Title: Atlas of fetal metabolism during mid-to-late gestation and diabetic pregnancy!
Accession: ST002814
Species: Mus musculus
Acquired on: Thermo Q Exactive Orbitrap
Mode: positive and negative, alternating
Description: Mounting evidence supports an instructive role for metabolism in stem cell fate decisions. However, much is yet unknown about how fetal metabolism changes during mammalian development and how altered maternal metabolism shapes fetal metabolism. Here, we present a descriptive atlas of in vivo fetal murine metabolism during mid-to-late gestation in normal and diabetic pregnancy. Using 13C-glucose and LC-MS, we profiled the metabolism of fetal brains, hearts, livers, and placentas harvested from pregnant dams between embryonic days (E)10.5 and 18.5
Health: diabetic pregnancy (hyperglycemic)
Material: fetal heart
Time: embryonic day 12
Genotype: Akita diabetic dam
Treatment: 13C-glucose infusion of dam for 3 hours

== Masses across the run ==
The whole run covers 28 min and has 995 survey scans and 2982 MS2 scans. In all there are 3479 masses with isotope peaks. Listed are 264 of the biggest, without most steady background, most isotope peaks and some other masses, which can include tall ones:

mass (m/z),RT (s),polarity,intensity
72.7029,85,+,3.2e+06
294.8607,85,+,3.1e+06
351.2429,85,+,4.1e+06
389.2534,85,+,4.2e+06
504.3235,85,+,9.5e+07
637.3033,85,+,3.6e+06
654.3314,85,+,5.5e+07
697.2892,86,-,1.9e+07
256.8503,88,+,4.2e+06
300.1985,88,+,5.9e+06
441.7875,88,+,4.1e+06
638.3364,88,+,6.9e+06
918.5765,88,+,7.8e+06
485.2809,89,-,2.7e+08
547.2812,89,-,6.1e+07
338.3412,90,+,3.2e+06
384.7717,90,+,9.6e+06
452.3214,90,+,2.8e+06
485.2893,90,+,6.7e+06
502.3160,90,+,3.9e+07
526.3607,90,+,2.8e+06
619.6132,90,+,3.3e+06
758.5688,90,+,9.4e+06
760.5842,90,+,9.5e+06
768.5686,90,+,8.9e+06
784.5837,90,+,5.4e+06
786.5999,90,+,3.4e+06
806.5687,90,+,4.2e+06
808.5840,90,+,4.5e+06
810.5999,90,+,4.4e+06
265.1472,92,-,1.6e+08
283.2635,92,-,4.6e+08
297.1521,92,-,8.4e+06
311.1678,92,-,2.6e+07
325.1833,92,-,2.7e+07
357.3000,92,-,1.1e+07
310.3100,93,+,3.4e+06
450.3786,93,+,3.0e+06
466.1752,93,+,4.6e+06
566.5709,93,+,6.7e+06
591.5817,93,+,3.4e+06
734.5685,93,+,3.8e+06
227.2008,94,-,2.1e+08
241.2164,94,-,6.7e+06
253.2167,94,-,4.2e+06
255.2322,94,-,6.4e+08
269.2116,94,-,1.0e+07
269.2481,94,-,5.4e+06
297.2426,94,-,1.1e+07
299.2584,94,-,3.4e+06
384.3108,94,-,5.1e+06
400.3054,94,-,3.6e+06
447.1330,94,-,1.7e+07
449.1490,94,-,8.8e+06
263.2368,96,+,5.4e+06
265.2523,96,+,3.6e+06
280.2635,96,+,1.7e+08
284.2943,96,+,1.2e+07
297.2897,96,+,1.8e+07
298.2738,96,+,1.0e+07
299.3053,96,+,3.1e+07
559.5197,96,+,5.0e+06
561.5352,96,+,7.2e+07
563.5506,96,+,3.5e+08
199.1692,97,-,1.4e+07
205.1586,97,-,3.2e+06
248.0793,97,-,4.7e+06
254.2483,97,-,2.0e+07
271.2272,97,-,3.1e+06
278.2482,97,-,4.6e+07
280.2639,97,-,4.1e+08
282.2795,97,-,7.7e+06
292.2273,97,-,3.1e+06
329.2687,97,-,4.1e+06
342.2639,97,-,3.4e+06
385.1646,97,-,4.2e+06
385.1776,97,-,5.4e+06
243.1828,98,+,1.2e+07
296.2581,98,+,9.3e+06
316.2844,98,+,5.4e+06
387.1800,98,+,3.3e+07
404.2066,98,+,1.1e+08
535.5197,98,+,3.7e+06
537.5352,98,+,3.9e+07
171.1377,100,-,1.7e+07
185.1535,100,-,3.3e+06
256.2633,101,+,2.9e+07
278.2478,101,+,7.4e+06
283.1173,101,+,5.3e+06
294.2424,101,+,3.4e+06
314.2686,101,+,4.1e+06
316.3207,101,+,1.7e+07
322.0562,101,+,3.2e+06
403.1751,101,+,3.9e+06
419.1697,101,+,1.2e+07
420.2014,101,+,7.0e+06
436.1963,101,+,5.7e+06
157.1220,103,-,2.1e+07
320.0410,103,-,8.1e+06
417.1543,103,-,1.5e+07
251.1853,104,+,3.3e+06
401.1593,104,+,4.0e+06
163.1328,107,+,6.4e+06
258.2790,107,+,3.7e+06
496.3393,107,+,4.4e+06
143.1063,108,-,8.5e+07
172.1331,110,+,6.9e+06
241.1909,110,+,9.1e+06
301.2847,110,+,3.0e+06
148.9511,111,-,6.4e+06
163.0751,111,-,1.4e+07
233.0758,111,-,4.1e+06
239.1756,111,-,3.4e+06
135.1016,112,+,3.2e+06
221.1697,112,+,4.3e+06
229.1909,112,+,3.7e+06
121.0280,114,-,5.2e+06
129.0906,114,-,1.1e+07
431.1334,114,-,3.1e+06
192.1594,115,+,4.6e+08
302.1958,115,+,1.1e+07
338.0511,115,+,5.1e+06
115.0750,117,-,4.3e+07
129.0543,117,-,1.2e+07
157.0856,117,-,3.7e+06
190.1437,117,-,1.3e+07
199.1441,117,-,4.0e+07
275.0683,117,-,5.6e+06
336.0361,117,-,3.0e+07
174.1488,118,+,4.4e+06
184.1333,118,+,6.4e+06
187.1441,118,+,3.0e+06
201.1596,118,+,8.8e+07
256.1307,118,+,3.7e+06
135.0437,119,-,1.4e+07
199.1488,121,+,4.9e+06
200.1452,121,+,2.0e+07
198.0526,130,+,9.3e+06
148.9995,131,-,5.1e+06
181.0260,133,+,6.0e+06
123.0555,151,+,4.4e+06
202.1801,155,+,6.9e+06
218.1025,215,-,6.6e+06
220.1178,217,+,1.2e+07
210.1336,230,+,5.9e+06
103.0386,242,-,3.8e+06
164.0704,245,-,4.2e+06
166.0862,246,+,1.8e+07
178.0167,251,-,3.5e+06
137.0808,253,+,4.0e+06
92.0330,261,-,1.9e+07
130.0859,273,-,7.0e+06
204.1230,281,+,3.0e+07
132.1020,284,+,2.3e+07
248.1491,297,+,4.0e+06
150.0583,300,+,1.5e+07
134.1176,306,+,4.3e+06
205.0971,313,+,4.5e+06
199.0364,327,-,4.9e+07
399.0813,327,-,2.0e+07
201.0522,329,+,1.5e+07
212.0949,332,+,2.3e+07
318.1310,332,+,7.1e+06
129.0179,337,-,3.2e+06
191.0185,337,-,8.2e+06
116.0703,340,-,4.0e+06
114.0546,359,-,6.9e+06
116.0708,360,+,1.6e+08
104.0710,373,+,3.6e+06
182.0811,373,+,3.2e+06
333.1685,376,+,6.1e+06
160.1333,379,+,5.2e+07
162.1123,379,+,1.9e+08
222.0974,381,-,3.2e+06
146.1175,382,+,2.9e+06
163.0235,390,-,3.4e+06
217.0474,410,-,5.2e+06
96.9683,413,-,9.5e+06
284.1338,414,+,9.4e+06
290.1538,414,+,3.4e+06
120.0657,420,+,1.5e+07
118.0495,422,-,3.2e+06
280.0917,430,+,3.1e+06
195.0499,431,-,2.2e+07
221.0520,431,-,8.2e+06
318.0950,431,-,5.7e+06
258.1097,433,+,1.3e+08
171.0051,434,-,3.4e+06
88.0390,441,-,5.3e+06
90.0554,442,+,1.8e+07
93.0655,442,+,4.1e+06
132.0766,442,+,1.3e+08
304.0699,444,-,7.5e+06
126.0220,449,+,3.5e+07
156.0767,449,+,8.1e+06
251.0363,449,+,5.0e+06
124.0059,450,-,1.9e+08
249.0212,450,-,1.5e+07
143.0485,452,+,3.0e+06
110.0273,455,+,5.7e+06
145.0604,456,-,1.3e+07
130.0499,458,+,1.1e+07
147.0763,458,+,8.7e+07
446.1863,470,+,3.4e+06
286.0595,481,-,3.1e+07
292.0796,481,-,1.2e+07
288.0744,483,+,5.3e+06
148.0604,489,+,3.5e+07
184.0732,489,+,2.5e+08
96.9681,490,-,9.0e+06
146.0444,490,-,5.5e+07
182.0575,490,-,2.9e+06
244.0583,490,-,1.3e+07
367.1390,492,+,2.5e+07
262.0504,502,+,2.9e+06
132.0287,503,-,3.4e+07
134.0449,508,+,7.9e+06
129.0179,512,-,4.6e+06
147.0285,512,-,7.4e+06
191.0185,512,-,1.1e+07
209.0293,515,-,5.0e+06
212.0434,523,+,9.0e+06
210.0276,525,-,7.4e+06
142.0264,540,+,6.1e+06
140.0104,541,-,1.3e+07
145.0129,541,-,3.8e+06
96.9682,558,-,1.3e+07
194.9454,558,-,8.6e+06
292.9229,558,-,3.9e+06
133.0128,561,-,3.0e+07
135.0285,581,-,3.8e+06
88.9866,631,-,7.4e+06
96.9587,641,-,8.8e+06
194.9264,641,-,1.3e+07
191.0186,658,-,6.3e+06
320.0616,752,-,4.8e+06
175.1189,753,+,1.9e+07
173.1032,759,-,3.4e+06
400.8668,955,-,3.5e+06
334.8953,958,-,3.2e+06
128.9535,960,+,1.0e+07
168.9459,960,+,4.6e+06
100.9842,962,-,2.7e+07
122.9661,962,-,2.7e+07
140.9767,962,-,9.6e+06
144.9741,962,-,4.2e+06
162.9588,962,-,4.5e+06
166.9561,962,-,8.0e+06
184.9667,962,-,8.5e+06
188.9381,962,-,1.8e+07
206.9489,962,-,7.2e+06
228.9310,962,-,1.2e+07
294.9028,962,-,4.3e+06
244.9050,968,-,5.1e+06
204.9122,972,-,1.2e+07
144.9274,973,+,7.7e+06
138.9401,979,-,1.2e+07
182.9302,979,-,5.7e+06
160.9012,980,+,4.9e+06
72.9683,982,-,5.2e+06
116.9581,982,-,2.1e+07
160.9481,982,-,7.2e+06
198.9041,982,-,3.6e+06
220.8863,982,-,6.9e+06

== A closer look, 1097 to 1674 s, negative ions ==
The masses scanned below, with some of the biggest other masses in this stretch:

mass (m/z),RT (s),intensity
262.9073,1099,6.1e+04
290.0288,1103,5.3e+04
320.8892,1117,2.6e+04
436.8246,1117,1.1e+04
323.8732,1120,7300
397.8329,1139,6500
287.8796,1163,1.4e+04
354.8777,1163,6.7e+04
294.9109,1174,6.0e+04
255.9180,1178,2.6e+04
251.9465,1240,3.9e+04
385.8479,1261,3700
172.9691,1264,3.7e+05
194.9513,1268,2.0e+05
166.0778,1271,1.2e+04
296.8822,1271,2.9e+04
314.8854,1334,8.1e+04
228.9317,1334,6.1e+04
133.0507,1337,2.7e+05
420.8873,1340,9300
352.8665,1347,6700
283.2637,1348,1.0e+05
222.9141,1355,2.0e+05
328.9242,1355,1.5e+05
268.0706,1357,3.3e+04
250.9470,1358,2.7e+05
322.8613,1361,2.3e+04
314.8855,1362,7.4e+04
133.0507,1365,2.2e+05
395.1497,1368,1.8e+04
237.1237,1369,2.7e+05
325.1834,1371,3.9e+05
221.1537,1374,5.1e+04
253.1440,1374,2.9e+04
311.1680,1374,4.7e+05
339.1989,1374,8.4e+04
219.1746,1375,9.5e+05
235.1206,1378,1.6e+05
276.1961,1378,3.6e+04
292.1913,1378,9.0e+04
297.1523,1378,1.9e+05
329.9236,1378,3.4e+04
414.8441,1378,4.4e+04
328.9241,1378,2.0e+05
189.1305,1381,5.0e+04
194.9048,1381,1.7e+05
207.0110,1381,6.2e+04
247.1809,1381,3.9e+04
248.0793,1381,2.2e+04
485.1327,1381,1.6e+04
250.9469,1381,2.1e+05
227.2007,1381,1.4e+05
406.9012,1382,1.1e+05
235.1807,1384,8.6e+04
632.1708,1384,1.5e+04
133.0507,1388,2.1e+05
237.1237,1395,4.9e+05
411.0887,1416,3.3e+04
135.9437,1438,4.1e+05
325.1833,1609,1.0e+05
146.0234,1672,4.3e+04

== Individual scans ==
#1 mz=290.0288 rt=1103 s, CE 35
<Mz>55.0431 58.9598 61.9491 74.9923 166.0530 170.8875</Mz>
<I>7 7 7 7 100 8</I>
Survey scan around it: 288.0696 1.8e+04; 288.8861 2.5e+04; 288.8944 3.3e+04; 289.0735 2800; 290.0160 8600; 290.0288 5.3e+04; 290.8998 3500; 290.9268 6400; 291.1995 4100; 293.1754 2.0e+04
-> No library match. Formula candidates: C13H13BrN3-, score 0.32.

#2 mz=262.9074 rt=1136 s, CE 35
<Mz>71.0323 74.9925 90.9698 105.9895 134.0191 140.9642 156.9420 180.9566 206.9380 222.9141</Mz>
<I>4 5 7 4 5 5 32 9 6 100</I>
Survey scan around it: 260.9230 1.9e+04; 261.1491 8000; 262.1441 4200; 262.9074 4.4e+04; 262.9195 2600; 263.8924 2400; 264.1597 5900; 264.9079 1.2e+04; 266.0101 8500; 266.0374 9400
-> Likely inorganic or metal-containing ion. Estimated probability 0.80.

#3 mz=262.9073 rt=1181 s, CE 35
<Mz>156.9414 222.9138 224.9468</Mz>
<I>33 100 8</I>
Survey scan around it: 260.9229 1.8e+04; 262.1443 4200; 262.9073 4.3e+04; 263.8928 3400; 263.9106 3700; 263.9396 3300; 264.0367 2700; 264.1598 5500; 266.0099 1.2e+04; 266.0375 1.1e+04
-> Likely inorganic or metal-containing ion. Estimated probability 0.80.

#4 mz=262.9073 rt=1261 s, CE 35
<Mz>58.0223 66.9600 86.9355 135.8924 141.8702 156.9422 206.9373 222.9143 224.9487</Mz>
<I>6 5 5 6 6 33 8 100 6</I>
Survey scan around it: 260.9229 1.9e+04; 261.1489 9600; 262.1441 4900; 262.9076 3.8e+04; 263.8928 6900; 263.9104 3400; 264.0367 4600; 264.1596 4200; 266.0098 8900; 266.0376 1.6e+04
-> Likely inorganic or metal-containing ion. Estimated probability 0.80.

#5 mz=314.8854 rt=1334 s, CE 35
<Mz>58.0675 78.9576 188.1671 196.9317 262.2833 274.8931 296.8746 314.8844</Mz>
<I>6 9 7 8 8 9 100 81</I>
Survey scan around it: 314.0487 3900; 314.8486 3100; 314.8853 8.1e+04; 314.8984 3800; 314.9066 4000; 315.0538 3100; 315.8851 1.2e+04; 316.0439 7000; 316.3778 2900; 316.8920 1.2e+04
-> Likely inorganic or metal-containing ion. A better scan would help confirm this. Estimated probability 0.78.

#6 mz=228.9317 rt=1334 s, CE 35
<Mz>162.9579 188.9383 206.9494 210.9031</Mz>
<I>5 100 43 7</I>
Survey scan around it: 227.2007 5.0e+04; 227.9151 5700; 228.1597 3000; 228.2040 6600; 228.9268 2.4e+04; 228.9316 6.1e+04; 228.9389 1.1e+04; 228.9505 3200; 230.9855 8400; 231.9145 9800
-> Likely inorganic or metal-containing ion. A better scan would help confirm this. Estimated probability 0.76.

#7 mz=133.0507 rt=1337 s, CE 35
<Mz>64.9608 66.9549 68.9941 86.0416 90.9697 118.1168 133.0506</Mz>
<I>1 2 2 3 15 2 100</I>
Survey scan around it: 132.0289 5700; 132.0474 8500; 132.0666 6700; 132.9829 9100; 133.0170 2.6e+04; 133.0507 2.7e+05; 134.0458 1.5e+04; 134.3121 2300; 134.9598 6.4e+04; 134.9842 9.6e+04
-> Tentative composition C5H9O4-. A better scan would help confirm this.

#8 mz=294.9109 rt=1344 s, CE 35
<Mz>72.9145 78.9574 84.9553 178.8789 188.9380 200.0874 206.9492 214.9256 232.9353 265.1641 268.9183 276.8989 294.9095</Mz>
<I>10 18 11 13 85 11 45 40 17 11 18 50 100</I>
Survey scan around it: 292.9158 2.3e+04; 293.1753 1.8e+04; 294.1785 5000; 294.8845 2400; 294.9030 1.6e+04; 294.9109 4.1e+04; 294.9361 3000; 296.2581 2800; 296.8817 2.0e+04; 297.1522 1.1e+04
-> Likely inorganic or metal-containing ion. Estimated probability 0.80.

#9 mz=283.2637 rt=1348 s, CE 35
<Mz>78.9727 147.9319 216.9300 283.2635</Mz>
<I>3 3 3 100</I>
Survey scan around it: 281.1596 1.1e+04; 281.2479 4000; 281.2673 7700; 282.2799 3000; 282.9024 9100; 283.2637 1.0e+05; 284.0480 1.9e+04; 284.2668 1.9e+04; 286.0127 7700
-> Composition C18H35O2-; not identified further.

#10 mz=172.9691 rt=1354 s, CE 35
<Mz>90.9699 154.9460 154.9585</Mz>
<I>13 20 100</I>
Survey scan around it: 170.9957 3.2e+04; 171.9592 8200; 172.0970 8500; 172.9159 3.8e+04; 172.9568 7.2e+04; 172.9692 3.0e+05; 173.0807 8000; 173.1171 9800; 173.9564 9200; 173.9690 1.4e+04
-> Likely inorganic or metal-containing ion. Estimated probability 0.80.

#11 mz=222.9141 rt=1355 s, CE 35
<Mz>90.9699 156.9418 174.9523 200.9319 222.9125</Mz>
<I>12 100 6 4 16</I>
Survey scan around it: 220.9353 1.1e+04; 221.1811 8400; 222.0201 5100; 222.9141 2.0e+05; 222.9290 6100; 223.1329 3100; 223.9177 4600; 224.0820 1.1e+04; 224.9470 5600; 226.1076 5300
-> Likely inorganic or metal-containing ion. Estimated probability 0.80.

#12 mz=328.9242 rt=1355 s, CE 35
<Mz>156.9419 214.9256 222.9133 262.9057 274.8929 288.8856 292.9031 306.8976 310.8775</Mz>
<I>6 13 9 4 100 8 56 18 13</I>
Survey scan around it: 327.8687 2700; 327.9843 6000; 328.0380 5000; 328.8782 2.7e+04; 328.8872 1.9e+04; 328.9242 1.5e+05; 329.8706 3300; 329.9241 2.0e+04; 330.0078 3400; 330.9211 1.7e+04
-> Likely inorganic or metal-containing ion. Estimated probability 0.80.

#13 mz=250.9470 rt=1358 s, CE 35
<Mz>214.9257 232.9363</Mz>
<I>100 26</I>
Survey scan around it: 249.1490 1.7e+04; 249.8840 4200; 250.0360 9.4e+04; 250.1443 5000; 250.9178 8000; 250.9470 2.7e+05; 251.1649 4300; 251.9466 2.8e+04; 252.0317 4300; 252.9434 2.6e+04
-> Likely inorganic or metal-containing ion. Estimated probability 0.80.

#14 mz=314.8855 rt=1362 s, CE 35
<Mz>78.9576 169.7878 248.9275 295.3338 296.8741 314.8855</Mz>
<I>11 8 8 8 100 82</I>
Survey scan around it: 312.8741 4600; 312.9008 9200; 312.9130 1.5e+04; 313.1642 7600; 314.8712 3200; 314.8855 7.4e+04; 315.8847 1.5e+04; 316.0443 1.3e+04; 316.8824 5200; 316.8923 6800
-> Likely inorganic or metal-containing ion. Estimated probability 0.80.

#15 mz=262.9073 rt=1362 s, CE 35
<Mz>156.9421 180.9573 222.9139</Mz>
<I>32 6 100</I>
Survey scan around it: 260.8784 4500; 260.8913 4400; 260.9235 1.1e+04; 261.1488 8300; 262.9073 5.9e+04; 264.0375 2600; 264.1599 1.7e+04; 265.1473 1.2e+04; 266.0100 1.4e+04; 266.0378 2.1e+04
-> Likely inorganic or metal-containing ion. Estimated probability 0.80.

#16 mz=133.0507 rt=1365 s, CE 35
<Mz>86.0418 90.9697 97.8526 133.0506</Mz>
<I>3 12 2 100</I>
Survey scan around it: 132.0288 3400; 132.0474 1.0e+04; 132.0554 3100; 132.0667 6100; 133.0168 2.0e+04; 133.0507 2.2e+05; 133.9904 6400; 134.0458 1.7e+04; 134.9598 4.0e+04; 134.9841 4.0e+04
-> Tentative composition C5H9O4-.

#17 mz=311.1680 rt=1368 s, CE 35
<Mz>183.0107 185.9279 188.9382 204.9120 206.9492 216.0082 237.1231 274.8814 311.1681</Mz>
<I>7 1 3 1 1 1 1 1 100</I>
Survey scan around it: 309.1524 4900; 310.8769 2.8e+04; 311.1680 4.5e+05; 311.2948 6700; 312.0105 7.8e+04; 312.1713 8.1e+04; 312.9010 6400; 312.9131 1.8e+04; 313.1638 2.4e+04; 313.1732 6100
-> Ion C17H27O3S-, likely [M-H]- of C17H28O3S; structure open.

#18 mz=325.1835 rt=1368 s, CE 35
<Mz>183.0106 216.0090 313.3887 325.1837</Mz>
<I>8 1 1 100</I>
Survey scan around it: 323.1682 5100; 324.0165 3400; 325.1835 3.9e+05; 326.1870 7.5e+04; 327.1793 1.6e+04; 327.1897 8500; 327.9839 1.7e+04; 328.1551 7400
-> Tentative composition C18H29O3S-.

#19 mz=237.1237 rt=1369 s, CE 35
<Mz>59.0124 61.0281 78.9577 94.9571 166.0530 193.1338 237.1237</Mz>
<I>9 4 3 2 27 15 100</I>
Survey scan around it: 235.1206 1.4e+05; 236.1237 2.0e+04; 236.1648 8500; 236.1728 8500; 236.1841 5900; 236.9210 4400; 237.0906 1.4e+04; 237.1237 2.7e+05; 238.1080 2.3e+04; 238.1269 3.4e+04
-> Tentative composition C12H17N2O3-. A better scan would help confirm this.

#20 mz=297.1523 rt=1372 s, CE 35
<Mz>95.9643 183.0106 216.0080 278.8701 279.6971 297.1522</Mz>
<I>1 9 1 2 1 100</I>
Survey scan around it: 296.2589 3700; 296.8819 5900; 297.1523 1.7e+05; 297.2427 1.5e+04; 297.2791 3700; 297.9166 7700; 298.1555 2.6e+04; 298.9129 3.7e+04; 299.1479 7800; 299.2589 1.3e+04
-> Tentative composition C16H25O3S-. A better scan would help confirm this.

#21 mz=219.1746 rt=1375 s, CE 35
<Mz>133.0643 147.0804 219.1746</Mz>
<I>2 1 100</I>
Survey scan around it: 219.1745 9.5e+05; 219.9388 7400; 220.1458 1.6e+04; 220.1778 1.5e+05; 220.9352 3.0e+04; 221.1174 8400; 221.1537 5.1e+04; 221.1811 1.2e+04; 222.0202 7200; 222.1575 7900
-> Tentative composition C15H23O-.

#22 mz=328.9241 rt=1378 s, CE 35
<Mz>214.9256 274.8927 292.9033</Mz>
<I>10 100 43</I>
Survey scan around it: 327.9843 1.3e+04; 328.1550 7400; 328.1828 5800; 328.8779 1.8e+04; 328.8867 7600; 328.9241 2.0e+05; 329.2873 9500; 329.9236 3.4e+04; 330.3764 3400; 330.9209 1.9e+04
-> Likely inorganic or metal-containing ion. Estimated probability 0.80.

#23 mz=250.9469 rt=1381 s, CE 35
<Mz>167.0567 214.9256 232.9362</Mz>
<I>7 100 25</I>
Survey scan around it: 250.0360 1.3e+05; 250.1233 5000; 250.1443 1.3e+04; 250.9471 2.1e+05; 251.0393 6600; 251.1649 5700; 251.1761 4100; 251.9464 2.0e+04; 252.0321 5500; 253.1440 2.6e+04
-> Likely inorganic or metal-containing ion. Estimated probability 0.80.

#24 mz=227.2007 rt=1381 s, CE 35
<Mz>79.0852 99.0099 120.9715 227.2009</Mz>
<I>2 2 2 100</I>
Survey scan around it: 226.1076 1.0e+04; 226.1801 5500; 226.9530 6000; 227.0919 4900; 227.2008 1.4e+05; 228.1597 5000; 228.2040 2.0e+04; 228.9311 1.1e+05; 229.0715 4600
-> Tentative composition C14H27O2-.

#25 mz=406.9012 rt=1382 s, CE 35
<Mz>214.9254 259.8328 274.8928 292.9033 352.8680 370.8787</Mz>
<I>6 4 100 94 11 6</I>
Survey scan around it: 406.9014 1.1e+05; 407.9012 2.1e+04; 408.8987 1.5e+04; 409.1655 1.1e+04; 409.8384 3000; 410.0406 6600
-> Likely inorganic or metal-containing ion. Estimated probability 0.80.

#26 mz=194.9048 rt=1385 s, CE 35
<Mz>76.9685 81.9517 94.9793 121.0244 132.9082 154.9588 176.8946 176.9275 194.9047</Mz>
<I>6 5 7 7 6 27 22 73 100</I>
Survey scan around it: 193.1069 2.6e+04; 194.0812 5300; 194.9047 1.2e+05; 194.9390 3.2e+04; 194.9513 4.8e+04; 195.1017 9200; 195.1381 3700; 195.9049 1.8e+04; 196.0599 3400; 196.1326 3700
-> Likely inorganic or metal-containing ion. A better scan would help confirm this. Estimated probability 0.78.

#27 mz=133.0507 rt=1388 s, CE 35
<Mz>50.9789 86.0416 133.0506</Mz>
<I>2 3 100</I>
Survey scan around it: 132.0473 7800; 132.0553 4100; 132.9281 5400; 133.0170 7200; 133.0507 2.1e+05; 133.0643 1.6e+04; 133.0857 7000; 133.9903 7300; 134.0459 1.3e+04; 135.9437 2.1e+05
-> Tentative composition C5H9O4-. A better scan would help confirm this.

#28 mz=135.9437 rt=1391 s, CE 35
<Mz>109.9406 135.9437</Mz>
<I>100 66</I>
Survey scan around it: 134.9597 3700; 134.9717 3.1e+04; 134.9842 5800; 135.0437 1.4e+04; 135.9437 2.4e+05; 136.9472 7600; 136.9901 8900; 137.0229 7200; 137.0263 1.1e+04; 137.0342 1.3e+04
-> Likely inorganic or metal-containing ion. A better scan would help confirm this. Estimated probability 0.63.

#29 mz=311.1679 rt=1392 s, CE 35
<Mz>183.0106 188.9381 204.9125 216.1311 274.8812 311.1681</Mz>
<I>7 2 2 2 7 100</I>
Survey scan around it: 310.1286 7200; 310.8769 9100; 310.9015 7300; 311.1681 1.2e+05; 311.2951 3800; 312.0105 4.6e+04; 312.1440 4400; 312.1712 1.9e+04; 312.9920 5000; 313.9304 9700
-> Ion C17H27O3S-, likely [M-H]- of C17H28O3S; structure open.

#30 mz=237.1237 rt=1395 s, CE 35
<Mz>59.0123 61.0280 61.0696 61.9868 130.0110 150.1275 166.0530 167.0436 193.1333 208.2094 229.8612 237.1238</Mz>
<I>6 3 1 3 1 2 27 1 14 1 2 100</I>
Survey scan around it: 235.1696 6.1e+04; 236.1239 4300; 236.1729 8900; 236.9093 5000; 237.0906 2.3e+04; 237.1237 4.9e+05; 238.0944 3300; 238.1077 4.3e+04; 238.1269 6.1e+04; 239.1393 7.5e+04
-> Tentative composition C12H17N2O3-. A better scan would help confirm this.

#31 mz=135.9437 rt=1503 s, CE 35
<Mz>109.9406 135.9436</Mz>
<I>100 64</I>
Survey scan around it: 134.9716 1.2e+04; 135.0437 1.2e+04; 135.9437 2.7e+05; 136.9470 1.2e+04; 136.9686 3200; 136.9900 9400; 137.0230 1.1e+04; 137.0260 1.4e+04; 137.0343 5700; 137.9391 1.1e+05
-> Likely inorganic or metal-containing ion. Estimated probability 0.65.

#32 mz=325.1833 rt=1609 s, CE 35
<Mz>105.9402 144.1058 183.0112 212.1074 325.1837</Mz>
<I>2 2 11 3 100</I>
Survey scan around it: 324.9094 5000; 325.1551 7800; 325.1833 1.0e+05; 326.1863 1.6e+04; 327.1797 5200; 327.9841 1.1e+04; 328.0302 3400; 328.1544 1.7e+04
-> Tentative composition C18H29O3S-. Estimated probability 0.54.

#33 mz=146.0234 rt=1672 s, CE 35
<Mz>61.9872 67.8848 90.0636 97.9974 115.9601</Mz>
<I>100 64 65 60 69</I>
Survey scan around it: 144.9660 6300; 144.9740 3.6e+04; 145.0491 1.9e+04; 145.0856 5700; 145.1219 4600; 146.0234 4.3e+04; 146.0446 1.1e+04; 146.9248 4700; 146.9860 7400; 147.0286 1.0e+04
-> Likely inorganic or metal-containing ion. Estimated probability 0.65.

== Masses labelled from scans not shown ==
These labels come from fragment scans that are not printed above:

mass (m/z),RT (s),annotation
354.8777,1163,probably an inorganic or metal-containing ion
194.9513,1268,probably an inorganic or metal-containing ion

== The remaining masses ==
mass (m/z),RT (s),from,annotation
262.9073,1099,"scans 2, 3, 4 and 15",probably an inorganic or metal-containing ion
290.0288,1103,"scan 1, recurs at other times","unlabelled (perhaps background, or a peak's tail)"
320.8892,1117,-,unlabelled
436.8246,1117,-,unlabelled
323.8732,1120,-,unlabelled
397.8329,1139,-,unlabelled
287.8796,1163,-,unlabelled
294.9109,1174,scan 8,probably an inorganic or metal-containing ion
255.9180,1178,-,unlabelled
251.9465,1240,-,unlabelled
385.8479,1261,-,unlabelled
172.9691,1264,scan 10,probably an inorganic or metal-containing ion
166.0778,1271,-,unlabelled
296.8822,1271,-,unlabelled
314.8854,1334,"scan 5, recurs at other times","probably an inorganic or metal-containing ion (perhaps background, or a peak's tail)"
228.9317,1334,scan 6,probably an inorganic or metal-containing ion
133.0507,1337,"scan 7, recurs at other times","tentatively C5H9O4- (perhaps background, or a peak's tail)"
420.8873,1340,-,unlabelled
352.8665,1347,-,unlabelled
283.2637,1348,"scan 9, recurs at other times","probably C18H35O2- (perhaps background, or a peak's tail)"
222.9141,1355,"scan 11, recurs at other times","probably an inorganic or metal-containing ion (perhaps background, or a peak's tail)"
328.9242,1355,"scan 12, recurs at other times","probably an inorganic or metal-containing ion (perhaps background, or a peak's tail)"
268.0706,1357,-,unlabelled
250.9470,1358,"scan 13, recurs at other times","probably an inorganic or metal-containing ion (perhaps background, or a peak's tail)"
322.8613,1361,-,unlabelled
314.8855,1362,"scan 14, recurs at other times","probably an inorganic or metal-containing ion (perhaps background, or a peak's tail)"
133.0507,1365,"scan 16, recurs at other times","tentatively C5H9O4- (perhaps background, or a peak's tail)"
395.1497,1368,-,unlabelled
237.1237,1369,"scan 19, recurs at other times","tentatively C12H17N2O3- (perhaps background, or a peak's tail)"
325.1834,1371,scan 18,tentatively C18H29O3S-
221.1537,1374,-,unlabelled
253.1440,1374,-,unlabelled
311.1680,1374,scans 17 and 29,probably C17H28O3S [M-H]-
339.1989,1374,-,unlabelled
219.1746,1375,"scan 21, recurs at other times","tentatively C15H23O- (perhaps background, or a peak's tail)"
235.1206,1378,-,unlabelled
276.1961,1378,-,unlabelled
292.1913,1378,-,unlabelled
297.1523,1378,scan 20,tentatively C16H25O3S-
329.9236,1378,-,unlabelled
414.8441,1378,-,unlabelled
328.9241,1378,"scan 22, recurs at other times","probably an inorganic or metal-containing ion (perhaps background, or a peak's tail)"
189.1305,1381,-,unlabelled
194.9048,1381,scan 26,probably an inorganic or metal-containing ion
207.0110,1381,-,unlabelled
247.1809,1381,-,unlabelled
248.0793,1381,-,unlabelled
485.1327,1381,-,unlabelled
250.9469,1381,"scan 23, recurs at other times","probably an inorganic or metal-containing ion (perhaps background, or a peak's tail)"
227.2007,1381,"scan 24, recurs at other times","tentatively C14H27O2- (perhaps background, or a peak's tail)"
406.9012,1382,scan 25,probably an inorganic or metal-containing ion
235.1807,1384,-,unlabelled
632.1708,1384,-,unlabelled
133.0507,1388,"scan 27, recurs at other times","tentatively C5H9O4- (perhaps background, or a peak's tail)"
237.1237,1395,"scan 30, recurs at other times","tentatively C12H17N2O3- (perhaps background, or a peak's tail)"
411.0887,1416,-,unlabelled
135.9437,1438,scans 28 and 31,probably an inorganic or metal-containing ion
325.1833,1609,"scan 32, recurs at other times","tentatively C18H29O3S- (perhaps background, or a peak's tail)"
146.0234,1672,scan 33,probably an inorganic or metal-containing ion